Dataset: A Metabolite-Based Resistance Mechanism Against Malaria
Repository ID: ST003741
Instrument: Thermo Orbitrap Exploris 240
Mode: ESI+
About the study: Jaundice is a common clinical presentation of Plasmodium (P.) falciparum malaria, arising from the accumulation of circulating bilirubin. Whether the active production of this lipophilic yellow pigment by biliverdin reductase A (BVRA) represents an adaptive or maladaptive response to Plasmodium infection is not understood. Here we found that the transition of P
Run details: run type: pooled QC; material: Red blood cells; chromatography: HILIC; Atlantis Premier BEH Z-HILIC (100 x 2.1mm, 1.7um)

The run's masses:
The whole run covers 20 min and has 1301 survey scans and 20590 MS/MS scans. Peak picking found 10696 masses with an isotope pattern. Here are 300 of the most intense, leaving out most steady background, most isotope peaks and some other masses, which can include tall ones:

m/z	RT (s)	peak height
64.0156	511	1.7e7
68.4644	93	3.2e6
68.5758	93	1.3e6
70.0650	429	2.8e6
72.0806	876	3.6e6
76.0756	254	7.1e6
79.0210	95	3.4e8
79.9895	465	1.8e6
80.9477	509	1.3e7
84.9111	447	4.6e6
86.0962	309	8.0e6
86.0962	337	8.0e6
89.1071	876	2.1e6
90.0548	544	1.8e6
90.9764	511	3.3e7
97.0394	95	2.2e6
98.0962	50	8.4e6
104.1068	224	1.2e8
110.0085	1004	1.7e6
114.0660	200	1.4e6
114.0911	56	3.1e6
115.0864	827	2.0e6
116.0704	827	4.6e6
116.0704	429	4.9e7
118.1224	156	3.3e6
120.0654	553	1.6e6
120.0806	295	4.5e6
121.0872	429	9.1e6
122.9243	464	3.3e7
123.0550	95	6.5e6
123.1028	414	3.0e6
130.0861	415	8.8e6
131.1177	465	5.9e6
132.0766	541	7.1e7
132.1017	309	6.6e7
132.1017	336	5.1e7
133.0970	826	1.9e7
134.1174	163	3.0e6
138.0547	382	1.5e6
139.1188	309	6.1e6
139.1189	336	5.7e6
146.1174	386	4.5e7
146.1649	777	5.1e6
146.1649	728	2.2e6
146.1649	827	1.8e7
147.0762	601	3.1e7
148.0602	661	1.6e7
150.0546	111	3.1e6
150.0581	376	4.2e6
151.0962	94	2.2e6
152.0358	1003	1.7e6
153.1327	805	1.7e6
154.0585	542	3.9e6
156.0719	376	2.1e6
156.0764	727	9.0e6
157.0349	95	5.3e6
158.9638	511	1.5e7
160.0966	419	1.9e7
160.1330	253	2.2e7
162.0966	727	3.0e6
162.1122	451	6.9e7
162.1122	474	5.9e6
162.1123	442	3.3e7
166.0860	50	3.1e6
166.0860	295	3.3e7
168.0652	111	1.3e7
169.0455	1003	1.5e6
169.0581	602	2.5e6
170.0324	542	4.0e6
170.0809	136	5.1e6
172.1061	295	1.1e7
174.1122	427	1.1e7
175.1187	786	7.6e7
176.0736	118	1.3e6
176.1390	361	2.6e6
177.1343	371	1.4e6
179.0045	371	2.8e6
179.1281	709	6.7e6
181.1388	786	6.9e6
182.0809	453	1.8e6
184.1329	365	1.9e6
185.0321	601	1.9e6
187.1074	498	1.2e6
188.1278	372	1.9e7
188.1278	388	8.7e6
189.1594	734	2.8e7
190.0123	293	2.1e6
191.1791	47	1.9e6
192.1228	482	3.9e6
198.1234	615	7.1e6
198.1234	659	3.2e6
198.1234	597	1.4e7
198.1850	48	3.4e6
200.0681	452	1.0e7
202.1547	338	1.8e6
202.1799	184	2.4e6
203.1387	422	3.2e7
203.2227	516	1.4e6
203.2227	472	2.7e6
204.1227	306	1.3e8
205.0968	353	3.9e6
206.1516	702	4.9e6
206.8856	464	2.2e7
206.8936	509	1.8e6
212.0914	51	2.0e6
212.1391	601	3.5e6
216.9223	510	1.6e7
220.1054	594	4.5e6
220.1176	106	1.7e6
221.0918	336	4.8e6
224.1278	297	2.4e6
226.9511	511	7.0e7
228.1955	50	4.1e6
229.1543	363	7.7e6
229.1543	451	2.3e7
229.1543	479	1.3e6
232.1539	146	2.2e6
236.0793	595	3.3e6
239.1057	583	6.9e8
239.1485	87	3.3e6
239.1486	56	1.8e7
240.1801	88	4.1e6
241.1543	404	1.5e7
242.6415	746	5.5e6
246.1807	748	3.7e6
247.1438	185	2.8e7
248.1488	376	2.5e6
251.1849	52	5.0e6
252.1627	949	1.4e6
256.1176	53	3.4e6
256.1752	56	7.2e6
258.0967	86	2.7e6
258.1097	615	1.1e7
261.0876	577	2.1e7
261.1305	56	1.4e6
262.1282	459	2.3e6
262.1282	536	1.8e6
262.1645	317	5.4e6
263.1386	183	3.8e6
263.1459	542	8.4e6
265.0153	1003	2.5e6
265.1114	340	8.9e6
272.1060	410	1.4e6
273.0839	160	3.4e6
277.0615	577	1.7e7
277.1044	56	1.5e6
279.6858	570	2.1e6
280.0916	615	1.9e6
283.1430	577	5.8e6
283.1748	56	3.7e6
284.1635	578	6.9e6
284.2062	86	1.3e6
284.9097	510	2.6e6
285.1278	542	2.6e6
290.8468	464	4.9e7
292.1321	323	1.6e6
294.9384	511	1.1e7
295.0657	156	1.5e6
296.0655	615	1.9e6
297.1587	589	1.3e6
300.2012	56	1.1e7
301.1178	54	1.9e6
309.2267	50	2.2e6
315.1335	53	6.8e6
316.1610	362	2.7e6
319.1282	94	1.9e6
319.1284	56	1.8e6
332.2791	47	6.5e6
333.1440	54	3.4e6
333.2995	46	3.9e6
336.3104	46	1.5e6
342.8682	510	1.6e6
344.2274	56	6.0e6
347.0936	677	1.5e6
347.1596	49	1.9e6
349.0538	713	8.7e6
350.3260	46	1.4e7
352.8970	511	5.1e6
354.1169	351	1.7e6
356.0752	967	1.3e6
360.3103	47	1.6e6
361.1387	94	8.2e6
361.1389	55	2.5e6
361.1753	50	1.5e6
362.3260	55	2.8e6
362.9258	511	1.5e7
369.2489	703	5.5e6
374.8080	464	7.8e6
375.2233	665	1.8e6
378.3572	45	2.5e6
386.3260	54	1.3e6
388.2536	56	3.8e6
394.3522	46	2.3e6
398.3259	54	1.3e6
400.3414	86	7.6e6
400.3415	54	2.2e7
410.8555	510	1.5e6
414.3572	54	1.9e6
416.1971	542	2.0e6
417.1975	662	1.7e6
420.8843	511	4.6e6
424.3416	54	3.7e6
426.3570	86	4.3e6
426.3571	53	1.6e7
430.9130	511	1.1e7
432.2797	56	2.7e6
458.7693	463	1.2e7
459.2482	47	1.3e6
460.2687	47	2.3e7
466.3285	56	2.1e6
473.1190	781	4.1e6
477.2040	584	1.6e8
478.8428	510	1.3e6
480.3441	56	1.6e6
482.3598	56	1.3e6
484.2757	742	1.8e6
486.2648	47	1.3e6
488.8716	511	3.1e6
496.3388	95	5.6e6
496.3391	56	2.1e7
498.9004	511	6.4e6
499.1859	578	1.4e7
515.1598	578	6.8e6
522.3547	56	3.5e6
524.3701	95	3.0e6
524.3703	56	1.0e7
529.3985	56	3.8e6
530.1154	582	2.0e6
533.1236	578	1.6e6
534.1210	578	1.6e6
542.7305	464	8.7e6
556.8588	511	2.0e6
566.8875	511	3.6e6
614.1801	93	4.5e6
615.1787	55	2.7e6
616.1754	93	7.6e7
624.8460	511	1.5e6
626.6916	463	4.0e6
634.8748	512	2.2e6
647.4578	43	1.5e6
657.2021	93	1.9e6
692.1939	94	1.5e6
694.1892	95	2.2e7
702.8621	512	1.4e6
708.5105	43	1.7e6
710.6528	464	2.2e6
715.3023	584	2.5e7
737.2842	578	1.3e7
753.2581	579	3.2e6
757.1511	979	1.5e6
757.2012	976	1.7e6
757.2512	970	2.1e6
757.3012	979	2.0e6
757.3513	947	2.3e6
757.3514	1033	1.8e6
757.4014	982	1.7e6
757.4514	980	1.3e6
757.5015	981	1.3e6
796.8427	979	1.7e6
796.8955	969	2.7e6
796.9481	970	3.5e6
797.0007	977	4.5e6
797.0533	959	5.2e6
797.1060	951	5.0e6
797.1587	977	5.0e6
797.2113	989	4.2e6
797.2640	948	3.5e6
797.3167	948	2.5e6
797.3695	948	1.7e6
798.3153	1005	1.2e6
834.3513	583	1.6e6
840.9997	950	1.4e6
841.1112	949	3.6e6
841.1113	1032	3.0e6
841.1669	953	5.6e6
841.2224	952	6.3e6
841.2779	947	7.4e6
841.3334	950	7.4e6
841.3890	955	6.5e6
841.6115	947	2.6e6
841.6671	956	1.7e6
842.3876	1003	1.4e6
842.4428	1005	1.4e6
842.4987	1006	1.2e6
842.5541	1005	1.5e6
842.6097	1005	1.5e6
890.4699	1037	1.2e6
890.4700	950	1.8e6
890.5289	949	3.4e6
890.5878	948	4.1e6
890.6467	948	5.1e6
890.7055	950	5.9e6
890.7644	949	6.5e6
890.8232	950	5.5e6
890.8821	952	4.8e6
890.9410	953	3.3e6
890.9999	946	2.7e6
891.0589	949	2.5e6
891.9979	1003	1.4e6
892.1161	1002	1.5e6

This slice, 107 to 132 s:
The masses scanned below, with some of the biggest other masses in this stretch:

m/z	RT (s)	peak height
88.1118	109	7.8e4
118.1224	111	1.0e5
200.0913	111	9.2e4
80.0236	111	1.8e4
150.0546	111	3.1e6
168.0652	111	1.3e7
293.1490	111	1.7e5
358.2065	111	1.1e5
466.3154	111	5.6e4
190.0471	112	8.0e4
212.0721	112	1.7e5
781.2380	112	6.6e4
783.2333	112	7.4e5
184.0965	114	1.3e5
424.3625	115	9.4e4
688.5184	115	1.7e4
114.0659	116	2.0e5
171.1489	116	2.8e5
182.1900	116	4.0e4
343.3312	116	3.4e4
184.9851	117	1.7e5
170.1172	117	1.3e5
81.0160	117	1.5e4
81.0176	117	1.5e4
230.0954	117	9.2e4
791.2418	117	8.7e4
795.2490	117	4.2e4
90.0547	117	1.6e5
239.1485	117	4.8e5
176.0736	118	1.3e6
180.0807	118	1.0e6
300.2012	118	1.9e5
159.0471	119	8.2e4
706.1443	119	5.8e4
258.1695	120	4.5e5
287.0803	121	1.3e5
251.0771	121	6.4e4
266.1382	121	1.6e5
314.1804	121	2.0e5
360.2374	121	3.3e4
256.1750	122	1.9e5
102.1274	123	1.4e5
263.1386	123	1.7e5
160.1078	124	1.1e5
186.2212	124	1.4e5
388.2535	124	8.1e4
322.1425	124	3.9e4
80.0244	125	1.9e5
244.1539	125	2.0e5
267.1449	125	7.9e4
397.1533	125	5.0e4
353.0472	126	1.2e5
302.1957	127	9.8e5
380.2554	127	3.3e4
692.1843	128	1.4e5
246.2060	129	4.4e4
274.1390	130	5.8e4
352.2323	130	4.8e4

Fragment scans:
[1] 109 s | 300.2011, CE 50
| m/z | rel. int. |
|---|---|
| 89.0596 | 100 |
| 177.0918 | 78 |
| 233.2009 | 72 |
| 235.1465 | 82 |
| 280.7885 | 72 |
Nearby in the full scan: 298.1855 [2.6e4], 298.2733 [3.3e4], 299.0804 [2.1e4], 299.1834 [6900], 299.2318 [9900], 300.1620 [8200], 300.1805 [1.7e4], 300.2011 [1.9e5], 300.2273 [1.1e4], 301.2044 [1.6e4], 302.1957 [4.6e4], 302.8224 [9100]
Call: Best ion formula, uncertain: C12H30NO7+. This ion alone may not settle the call. Some main peaks are unassigned, so the spectrum may be mixed.

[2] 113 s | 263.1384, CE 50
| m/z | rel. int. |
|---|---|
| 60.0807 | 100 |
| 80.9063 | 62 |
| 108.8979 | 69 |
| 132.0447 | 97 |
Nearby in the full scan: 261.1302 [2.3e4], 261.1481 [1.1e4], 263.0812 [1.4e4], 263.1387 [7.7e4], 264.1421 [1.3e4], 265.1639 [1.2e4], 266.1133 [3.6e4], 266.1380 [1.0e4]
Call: Best ion formula, uncertain: C14H19N2O3+. This scan alone may not settle the call. (p = 0.70).
Fragment ions:
60.0807: C3H10N+
132.0447: C8H6NO+

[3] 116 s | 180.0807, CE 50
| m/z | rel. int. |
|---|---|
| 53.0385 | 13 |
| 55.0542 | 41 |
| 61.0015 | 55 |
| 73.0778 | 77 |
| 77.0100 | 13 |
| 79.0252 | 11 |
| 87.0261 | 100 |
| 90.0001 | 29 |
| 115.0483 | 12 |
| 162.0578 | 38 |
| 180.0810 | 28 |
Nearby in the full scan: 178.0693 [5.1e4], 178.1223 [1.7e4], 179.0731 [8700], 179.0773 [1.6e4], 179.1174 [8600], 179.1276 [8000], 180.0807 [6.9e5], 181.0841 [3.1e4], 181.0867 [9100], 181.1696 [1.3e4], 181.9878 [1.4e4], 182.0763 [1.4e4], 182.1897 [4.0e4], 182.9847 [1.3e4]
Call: Small ions: 55.0542 C4H7+.

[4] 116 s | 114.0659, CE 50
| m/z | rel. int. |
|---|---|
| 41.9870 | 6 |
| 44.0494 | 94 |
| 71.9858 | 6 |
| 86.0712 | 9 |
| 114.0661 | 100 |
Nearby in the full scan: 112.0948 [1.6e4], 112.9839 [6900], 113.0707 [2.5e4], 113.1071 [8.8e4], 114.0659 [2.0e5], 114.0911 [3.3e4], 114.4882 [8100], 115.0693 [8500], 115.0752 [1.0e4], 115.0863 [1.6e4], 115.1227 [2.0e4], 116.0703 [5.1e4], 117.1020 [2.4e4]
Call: C4H8N3O+; most likely C4H7N3O as [M+H]+. No structure assigned. (p = 0.86).
Fragment ions:
44.0494: C2H6N+ (C2H2N2O lost)
86.0712: C3H8N3+ (CO lost)
114.0661: C4H8N3O+ precursor

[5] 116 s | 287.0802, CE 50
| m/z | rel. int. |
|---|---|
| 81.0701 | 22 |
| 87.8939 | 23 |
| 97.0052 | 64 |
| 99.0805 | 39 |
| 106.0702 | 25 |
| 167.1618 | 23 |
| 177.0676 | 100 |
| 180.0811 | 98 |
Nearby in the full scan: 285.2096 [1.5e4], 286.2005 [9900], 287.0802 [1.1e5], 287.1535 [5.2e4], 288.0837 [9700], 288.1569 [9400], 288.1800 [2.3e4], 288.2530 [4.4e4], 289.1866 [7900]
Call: Best ion formula, uncertain: C9H21O6P2+. (p = 0.70).
Fragment ions:
81.0701: C6H9+
97.0052: CH6O3P+
99.0805: C6H11O+
177.0676: C7H14O3P+
Ranked candidates for C9H20O6P2 [M+H]+:
CCC1(COP(C)(=O)OC)COP(C)(=O)OC1, p=37%
not listed, p=63%

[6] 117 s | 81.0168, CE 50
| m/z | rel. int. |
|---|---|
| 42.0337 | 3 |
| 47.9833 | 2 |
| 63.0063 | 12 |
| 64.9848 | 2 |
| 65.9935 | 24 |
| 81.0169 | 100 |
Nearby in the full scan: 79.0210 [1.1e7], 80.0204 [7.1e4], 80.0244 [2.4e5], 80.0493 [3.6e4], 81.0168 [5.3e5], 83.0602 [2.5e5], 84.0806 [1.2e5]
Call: Precursor loses H2O to 63.0063. Small ions: 42.0337 C2H4N+.

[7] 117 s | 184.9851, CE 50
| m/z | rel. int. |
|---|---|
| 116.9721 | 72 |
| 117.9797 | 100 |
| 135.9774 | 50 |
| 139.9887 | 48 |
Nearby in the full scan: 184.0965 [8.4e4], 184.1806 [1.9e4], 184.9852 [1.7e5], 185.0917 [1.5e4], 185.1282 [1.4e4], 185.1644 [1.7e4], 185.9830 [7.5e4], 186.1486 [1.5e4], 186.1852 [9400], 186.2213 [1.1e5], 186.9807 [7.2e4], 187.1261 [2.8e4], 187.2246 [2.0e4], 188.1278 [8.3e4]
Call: Likely inorganic or metal-containing ion. (p = 0.65)

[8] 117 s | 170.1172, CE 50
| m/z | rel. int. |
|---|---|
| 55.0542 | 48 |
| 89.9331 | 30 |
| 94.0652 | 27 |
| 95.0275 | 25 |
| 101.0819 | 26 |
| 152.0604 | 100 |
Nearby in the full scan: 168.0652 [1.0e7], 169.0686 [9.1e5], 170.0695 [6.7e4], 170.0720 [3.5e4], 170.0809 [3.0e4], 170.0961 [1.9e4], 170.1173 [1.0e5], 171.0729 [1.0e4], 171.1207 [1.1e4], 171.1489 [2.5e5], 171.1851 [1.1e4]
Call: Best ion formula, uncertain: C9H16NO2+. Some main peaks are unassigned, so the spectrum may be mixed. The spectrum may be mixed.

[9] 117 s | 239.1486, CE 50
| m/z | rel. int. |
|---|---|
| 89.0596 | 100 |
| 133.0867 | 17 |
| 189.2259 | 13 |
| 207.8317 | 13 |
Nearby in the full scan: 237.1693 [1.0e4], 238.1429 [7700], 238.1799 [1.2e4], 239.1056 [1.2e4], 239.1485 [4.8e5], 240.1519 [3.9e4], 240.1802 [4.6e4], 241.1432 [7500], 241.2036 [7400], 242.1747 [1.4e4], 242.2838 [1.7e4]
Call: [M+H]+ of C10H22O6; best candidate, uncertain: pentaethylene glycol, OCCOCCOCCOCCOCCO. (p = 0.52).
Fragment ions:
89.0596: C4H9O2+
133.0867: C6H13O3+
Ranked candidates for C10H22O6 [M+H]+:
pentaethylene glycol, OCCOCCOCCOCCOCCO, p=52%
not listed, p=48%

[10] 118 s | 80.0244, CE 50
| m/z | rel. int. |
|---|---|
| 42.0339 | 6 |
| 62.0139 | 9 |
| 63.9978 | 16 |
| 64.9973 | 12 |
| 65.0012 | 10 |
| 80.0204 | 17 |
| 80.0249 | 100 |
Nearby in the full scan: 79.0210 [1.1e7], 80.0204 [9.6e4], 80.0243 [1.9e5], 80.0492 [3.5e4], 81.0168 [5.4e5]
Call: Composition C2H7OS+; not identified further. The selected precursor is its M+1 isotope peak.

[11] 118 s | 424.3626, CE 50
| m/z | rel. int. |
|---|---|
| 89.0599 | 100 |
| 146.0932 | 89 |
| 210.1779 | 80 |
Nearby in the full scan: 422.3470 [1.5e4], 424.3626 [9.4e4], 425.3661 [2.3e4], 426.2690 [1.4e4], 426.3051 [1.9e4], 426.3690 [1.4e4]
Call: [M+NH4]+ of C22H46O6; probably Laureth-5, CCCCCCCCCCCCOCCOCCOCCOCCOCCO or a near isomer. This scan alone may not settle the call. (p = 0.77).
Ranked candidates for C22H46O6 [M+NH4]+:
Laureth-5, CCCCCCCCCCCCOCCOCCOCCOCCOCCO, p=21%
not listed, p=79%

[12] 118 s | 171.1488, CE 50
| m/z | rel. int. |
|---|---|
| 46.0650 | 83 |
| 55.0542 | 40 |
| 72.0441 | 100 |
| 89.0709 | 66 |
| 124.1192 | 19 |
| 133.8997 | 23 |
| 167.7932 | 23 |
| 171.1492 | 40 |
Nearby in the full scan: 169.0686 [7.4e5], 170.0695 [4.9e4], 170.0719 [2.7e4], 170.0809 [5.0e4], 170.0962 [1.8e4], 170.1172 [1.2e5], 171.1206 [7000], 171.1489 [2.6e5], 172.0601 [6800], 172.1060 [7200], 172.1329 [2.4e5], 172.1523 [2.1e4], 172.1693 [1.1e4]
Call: [M+H]+ of C9H18N2O, probably 3-Cyclohexyl-1,1-dimethylurea, CN(C)C(=O)NC1CCCCC1. (p = 0.90). Likely class: Organic carbonic acids and derivatives.
Fragment ions:
46.0650: C2H8N+
55.0542: C4H7+
72.0441: C3H6NO+ (C6H13N lost)
89.0709: C3H9N2O+ (C6H10 lost)
171.1492: C9H19N2O+ precursor
Ranked candidates for C9H18N2O [M+H]+:
3-Cyclohexyl-1,1-dimethylurea, CN(C)C(=O)NC1CCCCC1, p=90%
not listed, p=10%

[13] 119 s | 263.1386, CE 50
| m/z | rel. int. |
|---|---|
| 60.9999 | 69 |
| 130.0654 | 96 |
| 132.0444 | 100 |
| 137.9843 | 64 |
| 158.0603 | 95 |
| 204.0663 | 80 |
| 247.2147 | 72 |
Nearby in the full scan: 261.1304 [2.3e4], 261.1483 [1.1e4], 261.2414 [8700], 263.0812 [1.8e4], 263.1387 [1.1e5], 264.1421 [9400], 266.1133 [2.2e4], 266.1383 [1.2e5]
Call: Best ion formula, uncertain: C14H19N2O3+. (p = 0.78).
Fragment ions:
130.0654: C9H8N+
132.0444: C8H6NO+
158.0603: C10H8NO+
204.0663: C11H10NO3+ (C3H9N lost)
Ranked candidates for C14H18N2O3 [M]+:
C[N+](C)(C)C(Cc1c[nH]c2ccc(O)cc12)C(=O)[O-], p=13%
not listed, p=87%

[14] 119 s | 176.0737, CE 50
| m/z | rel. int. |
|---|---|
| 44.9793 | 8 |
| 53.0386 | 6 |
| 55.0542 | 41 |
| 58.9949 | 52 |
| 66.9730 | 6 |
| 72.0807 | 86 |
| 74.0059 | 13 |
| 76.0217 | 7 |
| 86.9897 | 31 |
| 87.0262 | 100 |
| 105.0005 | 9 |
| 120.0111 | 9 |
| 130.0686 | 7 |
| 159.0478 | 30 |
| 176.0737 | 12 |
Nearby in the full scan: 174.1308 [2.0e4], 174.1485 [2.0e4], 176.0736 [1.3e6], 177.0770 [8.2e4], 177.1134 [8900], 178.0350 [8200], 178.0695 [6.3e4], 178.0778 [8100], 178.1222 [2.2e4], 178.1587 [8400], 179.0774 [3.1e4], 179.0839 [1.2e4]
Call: C7H14NO2S+; most likely C7H13NO2S as [M+H]+. No structure assigned. (p = 0.96).
Fragment ions:
44.9793: CHS+
53.0386: C4H5+
55.0542: C4H7+
58.9949: C2H3S+
72.0807: C4H10N+
74.0059: C2H4NS+
76.0217: C2H6NS+
86.9897: C3H3OS+ (C4H11NO lost)
87.0262: C4H7S+ (C3H7NO2 lost)
105.0005: C3H5O2S+ (C4H9N lost)
120.0111: C3H6NO2S+ (C4H8 lost)
130.0686: C6H12NS+ (CH2O2 lost)
159.0478: C7H11O2S+ (NH3 lost)
176.0737: C7H14NO2S+ precursor
Ranked candidates for C7H13NO2S [M+H]+:
2-propyl-1,3-thiazolidine-4-carboxylic acid, CCCC1NC(C(=O)O)CS1, p=42%
2-propan-2-yl-1,3-thiazolidine-4-carboxylic acid, CC(C)C1NC(C(=O)O)CS1, p=15%
not listed, p=43%

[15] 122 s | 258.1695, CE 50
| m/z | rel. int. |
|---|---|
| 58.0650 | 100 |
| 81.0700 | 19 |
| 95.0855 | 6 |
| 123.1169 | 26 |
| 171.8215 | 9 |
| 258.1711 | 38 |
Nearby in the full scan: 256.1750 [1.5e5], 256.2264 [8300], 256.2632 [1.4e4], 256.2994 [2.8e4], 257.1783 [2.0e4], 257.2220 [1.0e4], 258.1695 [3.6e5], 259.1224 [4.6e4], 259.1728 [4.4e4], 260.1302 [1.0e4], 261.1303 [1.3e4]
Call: Composition C13H24NO4+; not identified further. (p = 1.00).
Fragment ions:
58.0650: C3H8N+
81.0700: C6H9+
95.0855: C7H11+
123.1169: C9H15+
258.1711: C13H24NO4+ precursor

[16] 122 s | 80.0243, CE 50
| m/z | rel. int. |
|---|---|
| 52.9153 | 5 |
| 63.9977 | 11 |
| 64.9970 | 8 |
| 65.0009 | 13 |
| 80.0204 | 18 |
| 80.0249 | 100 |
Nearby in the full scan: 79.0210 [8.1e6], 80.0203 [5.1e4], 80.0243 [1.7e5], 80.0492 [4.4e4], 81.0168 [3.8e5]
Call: Composition C2H7OS+; not identified further. The selected precursor is its M+1 isotope peak.

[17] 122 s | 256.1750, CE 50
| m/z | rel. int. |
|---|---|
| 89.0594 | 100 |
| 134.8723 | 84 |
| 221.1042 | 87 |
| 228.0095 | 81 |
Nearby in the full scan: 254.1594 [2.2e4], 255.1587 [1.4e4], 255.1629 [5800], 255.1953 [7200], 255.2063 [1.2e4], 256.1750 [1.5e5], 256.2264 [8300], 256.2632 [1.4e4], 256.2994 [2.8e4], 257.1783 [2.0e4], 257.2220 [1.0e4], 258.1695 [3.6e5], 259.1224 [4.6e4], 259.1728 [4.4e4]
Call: Composition C10H26NO6+; not identified further. This ion alone may not settle the call. Some main peaks are unassigned, so the spectrum may be mixed.

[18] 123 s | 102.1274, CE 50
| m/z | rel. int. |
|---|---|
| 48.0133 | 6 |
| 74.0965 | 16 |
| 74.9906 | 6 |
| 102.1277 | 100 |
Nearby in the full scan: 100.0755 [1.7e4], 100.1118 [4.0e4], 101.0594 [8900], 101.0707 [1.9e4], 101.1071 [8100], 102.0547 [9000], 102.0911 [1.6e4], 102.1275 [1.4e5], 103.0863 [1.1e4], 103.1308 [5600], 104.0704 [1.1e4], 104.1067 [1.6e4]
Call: C6H16N+; most likely C6H15N as [M+H]+. No structure assigned. (p = 0.83). Likely class: Organonitrogen compounds.
Fragment ions:
74.0965: C4H12N+ (C2H4 lost)
102.1277: C6H16N+ precursor
Ranked candidates for C6H15N [M+H]+:
Triethylamine, CCN(CC)CC, p=48%
hexylamine, CCCCCCN, p=7%
not listed, p=45%

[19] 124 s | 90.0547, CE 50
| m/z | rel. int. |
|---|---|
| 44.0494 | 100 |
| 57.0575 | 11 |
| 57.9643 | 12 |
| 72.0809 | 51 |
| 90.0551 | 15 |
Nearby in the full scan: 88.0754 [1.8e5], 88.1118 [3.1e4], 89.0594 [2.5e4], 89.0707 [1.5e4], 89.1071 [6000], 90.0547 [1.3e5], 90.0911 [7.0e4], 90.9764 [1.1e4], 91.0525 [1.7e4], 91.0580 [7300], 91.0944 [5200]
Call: C3H8NO2+; most likely C3H7NO2 as [M+H]+. No structure assigned. (p = 0.83).
Fragment ions:
44.0494: C2H6N+ (CH2O2 lost)
90.0551: C3H8NO2+ precursor
Ranked candidates for C3H7NO2 [M+H]+:
beta-Alanine, NCCC(=O)O, p=34%
not listed, p=66%

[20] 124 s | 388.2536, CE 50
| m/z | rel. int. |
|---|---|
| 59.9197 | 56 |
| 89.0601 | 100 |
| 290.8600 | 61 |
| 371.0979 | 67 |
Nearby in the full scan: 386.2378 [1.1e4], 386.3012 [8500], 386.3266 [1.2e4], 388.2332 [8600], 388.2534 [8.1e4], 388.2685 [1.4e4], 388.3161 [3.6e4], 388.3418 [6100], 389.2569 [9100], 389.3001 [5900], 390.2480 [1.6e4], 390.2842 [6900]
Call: [M+NH4]+ of C16H34O9, probably Octaethylene glycol, OCCOCCOCCOCCOCCOCCOCCOCCO. Some main peaks are unassigned, so the spectrum may be mixed.

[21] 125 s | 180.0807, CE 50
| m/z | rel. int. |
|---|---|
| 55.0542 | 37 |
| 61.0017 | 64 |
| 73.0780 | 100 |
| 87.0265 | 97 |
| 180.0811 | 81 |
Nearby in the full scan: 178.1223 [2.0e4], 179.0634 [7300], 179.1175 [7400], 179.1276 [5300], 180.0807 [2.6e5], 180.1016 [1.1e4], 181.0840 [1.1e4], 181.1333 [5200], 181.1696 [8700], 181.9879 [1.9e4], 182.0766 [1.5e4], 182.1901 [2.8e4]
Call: Best ion formula, uncertain: C13H10N+. Possibly formed in the source. Some main peaks are unassigned, so the spectrum may be mixed.

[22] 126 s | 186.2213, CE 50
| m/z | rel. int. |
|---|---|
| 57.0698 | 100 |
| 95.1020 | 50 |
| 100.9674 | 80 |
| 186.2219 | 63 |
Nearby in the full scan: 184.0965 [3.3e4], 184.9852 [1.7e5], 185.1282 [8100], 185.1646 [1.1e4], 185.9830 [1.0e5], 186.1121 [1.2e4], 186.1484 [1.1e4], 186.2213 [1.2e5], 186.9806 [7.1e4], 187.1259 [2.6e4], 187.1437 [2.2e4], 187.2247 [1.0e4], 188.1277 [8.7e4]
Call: Composition C12H28N+; not identified further. The spectrum may be mixed.

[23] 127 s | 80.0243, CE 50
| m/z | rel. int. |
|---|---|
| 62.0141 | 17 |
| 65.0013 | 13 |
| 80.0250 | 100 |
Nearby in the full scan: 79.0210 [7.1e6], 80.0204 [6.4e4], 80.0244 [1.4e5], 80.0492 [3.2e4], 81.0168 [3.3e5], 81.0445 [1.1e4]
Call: Composition C2H7OS+; not identified further. The selected precursor is its M+1 isotope peak.

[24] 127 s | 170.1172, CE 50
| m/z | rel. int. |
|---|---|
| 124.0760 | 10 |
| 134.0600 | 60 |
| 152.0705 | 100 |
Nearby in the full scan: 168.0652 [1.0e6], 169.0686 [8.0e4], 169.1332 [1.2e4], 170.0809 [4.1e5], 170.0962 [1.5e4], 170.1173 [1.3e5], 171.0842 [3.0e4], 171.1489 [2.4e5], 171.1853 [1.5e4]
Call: Best ion formula, uncertain: C9H16NO2+. This scan alone may not settle the call. Some main peaks are unassigned, so the spectrum may be mixed. The spectrum may be mixed.

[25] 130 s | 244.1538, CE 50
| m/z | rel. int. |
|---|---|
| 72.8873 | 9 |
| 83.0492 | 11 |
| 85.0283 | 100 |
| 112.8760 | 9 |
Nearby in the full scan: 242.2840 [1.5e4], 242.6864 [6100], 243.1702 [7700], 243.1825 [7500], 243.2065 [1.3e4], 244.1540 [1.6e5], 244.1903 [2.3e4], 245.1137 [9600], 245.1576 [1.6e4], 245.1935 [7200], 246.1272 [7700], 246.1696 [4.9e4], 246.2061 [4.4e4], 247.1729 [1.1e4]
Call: Composition C12H22NO4+; not identified further. (p = 0.98).
Fragment ions:
83.0492: C5H7O+
85.0283: C4H5O2+

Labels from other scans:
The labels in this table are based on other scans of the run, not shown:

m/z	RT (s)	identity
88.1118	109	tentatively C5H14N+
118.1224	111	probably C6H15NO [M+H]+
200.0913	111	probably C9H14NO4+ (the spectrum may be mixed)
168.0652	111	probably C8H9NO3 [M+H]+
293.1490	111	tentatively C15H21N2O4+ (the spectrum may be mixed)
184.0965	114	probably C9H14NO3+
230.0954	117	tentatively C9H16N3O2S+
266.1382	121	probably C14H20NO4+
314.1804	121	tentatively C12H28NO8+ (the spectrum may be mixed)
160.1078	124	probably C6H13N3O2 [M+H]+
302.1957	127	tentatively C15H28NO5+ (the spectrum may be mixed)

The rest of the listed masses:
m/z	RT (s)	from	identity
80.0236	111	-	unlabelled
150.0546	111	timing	probably [M+H-H2O]+ of the molecule that gives 168.0652 (C8H9NO3)
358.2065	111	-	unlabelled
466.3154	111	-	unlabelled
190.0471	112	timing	probably [M+Na]+ of the molecule that gives 168.0652 (C8H9NO3)
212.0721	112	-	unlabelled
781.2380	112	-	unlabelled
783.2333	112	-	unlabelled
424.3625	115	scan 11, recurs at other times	likely Laureth-5 or an isomer, C22H46O6 [M+NH4]+, usually a lab contaminant (perhaps background, or a peak's tail)
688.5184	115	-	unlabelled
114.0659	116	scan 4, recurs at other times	probably C4H7N3O [M+H]+ (perhaps background, or a peak's tail)
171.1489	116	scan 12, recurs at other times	likely 3-Cyclohexyl-1,1-dimethylurea, C9H18N2O [M+H]+ (perhaps background, or a peak's tail)
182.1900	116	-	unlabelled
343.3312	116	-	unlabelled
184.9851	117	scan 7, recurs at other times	probably an inorganic or metal-containing ion (perhaps background, or a peak's tail)
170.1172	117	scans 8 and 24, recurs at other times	tentatively C9H16NO2+ (the spectrum may be mixed) (perhaps background, or a peak's tail)
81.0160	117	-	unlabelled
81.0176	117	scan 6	unlabelled
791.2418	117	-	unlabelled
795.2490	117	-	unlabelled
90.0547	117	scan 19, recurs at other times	probably C3H7NO2 [M+H]+ (perhaps background, or a peak's tail)
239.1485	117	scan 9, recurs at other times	tentatively pentaethylene glycol, C10H22O6 [M+H]+, usually a lab contaminant (perhaps background, or a peak's tail)
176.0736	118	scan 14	probably C7H13NO2S [M+H]+
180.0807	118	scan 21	tentatively C13H10N+ (the spectrum may be mixed)
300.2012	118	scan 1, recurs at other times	tentatively C12H30NO7+ (the spectrum may be mixed) (perhaps background, or a peak's tail)
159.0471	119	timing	probably [M+H-NH3]+ of the molecule that gives 176.0736 (C7H13NO2S)
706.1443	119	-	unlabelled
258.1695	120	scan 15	C13H24NO4+
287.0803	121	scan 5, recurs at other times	tentatively C9H21O6P2+ (perhaps background, or a peak's tail)
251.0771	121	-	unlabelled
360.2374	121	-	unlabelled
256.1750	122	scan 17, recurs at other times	probably C10H26NO6+ (the spectrum may be mixed) (perhaps background, or a peak's tail)
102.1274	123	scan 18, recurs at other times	probably C6H15N [M+H]+ (perhaps background, or a peak's tail)
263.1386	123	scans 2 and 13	tentatively C14H19N2O3+
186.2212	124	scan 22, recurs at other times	probably C12H28N+ (the spectrum may be mixed) (perhaps background, or a peak's tail)
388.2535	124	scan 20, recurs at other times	likely Octaethylene glycol, C16H34O9 [M+NH4]+ (the spectrum may be mixed), usually a lab contaminant (perhaps background, or a peak's tail)
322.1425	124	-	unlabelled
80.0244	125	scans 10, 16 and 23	perhaps an isotope peak of C2H7OS+
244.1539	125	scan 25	C12H22NO4+
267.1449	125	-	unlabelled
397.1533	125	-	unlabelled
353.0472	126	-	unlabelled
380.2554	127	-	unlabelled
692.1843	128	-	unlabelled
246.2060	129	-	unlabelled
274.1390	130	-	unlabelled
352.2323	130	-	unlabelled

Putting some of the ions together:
- At 111 s, 3 masses probably come from one molecule, C8H9NO3: 168.0652 [M+H]+, 190.0471 [M+Na]+ and 150.0546 [M+H-H2O]+.
- At 118 s, 2 masses probably come from one molecule, C7H13NO2S: 176.0736 [M+H]+ and 159.0471 [M+H-NH3]+.